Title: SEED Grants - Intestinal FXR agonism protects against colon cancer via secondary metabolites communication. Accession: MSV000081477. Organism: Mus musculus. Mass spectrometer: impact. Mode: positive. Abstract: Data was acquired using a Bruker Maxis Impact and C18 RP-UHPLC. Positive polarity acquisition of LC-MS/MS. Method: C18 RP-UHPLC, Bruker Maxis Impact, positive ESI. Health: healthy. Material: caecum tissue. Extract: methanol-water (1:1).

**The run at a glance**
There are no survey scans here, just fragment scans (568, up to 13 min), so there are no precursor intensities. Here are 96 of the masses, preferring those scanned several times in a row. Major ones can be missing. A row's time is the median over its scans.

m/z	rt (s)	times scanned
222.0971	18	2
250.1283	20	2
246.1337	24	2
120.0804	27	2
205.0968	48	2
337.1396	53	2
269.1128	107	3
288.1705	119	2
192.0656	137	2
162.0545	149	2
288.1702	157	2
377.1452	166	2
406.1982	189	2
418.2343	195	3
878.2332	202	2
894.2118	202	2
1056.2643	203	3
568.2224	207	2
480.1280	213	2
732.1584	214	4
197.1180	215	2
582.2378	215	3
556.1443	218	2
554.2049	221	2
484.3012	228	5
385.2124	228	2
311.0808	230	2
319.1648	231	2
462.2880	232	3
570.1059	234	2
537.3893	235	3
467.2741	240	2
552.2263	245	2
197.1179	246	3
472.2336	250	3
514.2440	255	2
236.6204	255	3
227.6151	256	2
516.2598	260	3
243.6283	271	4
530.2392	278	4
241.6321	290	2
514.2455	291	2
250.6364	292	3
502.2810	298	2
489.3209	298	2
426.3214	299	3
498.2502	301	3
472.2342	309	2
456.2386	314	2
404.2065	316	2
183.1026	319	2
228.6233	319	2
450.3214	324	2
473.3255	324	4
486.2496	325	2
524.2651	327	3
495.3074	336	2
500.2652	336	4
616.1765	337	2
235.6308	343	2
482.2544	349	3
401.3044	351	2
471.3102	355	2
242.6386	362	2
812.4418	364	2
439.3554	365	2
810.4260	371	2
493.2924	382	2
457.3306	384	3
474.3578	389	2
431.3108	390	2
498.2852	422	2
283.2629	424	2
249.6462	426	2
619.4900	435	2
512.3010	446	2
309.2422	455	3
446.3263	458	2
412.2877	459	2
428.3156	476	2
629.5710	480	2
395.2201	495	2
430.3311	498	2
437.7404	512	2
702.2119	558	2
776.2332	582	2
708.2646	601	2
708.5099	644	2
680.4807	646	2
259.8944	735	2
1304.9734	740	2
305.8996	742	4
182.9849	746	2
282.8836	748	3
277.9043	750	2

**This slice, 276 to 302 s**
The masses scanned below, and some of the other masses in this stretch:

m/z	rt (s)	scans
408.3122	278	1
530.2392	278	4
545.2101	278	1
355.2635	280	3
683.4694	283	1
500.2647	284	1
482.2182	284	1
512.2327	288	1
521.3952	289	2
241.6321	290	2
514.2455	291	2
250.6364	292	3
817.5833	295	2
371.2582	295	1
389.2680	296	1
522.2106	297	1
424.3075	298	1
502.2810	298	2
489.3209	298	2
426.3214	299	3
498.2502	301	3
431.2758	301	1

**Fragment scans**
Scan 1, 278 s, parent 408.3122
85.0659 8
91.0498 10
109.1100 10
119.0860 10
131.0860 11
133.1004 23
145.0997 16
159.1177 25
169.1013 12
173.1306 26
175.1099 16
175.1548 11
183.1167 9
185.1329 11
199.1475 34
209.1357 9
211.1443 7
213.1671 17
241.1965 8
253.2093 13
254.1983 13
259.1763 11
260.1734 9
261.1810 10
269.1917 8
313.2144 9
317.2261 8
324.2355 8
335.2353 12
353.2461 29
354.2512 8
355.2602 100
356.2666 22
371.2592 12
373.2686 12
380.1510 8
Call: Best ion formula, uncertain: C24H42NO4+. A better scan would help confirm this.

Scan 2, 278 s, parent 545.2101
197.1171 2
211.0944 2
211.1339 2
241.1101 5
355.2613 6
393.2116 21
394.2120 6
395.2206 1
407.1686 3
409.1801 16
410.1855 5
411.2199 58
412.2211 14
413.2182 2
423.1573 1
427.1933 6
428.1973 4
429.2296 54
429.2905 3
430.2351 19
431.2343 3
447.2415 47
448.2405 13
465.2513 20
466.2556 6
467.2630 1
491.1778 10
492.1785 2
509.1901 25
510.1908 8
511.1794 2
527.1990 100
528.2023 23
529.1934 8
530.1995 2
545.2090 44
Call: Neutral losses: H2O to 527.1990, 2 H2O to 509.1901, SO3 to 465.2513. No confident formula. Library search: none.

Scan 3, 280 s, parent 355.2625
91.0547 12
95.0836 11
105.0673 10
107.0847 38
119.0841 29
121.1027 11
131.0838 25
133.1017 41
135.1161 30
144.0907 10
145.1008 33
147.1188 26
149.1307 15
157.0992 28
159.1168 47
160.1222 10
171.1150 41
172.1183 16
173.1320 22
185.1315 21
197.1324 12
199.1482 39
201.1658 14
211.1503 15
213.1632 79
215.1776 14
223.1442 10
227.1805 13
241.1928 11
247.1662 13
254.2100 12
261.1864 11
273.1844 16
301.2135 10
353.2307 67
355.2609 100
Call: Composition C24H35O2+; not identified further. A better scan would help confirm this.

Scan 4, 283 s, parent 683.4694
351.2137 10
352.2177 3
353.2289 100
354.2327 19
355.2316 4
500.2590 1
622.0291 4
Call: Best ion formula, uncertain: C36H68NaO10+.
Peak formulas, by exact mass:
  353.2289: C18H34NaO5+
  351.2137: C18H32NaO5+

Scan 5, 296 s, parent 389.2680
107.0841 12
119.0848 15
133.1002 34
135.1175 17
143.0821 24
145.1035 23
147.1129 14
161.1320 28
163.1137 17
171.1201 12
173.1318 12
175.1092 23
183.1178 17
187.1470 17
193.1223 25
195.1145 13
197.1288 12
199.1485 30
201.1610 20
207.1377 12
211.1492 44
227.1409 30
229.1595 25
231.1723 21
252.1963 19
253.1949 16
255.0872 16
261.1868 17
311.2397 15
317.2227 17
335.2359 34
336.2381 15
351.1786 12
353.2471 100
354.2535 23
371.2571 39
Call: Composition C24H37O4+; not identified further.

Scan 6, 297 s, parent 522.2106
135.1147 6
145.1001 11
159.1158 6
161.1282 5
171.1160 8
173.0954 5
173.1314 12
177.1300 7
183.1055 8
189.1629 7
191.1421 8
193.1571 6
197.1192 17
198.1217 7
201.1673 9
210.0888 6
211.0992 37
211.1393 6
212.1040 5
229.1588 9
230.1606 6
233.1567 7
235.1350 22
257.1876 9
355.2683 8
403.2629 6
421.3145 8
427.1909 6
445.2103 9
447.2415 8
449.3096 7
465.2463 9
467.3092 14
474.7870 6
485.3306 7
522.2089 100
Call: Low-mass fragments fit 173.1314 C13H17+, 171.1160 C13H15+, 161.1282 C7H17N2O2+, 159.1158 C12H15+, 145.1001 C11H13+. No confident formula. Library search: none.

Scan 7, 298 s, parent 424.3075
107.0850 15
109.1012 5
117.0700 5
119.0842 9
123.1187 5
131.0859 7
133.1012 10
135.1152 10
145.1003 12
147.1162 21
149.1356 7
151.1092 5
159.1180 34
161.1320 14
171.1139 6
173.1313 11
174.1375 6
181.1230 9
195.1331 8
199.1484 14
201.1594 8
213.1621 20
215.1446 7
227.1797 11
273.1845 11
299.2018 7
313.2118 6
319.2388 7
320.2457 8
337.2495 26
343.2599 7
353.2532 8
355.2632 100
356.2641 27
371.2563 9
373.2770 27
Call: Best ion formula, uncertain: C24H42NO5+.

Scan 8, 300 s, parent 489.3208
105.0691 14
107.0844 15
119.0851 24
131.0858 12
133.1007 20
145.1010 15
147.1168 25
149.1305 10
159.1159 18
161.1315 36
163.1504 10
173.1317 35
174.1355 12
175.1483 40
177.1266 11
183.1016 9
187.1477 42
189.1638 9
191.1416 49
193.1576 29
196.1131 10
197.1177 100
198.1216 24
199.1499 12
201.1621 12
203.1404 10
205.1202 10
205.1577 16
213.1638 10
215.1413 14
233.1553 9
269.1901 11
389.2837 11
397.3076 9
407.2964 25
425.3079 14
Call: Ion C29H45O6+, likely [M+H]+ of C29H44O6; structure open.
Peak formulas, by exact mass:
  397.3076: C27H41O2+
  389.2837: C28H37O+
  269.1901: C19H25O+
  213.1638: C16H21+
  205.1577: C14H21O+
  197.1177: C11H17O3+
  193.1576: C13H21O+
  191.1416: C13H19O+
  189.1638: C14H21+
  187.1477: C14H19+
  183.1016: C10H15O3+
  177.1266: C12H17O+
  175.1483: C13H19+
  173.1317: C13H17+
  161.1315: C12H17+
  159.1159: C12H15+
  147.1168: C11H15+
  145.1010: C11H13+
  133.1007: C10H13+
  131.0858: C10H11+
  119.0851: C9H11+
  107.0844: C8H11+
  105.0691: C8H9+
Ranked candidates for C29H44O6 [M+H]+:
  CC1(C)CCC2(C(=O)O)CCC3=C(CCC4C3(C)CCC3C4(C)CC(O)C(O)C3(C)C(=O)O)C2C1: 0.15
  other: 0.85

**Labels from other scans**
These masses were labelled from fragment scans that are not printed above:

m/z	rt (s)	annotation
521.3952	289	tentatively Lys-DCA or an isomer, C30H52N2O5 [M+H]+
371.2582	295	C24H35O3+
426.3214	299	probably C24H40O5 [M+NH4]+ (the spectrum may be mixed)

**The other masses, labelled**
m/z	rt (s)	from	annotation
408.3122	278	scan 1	tentatively C24H42NO4+
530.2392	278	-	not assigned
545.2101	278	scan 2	not assigned
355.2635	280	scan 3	probably C24H35O2+
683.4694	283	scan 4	tentatively C36H68NaO10+
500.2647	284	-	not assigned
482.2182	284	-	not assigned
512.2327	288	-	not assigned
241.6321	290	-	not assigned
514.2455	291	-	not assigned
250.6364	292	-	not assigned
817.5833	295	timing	probably [2M+H]+ of the molecule that gives 426.3214 (C24H40O5)
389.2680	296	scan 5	probably C24H37O4+
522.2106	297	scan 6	not assigned
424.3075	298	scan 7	tentatively C24H42NO5+
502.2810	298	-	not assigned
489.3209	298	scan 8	probably C29H44O6 [M+H]+
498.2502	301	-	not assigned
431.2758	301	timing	probably [M+Na]+ of the molecule that gives 426.3214 (C24H40O5)

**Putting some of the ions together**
- At 299 s, 3 masses probably come from one molecule, C24H40O5: 426.3214 [M+NH4]+, 431.2758 [M+Na]+ and 817.5833 [2M+H]+.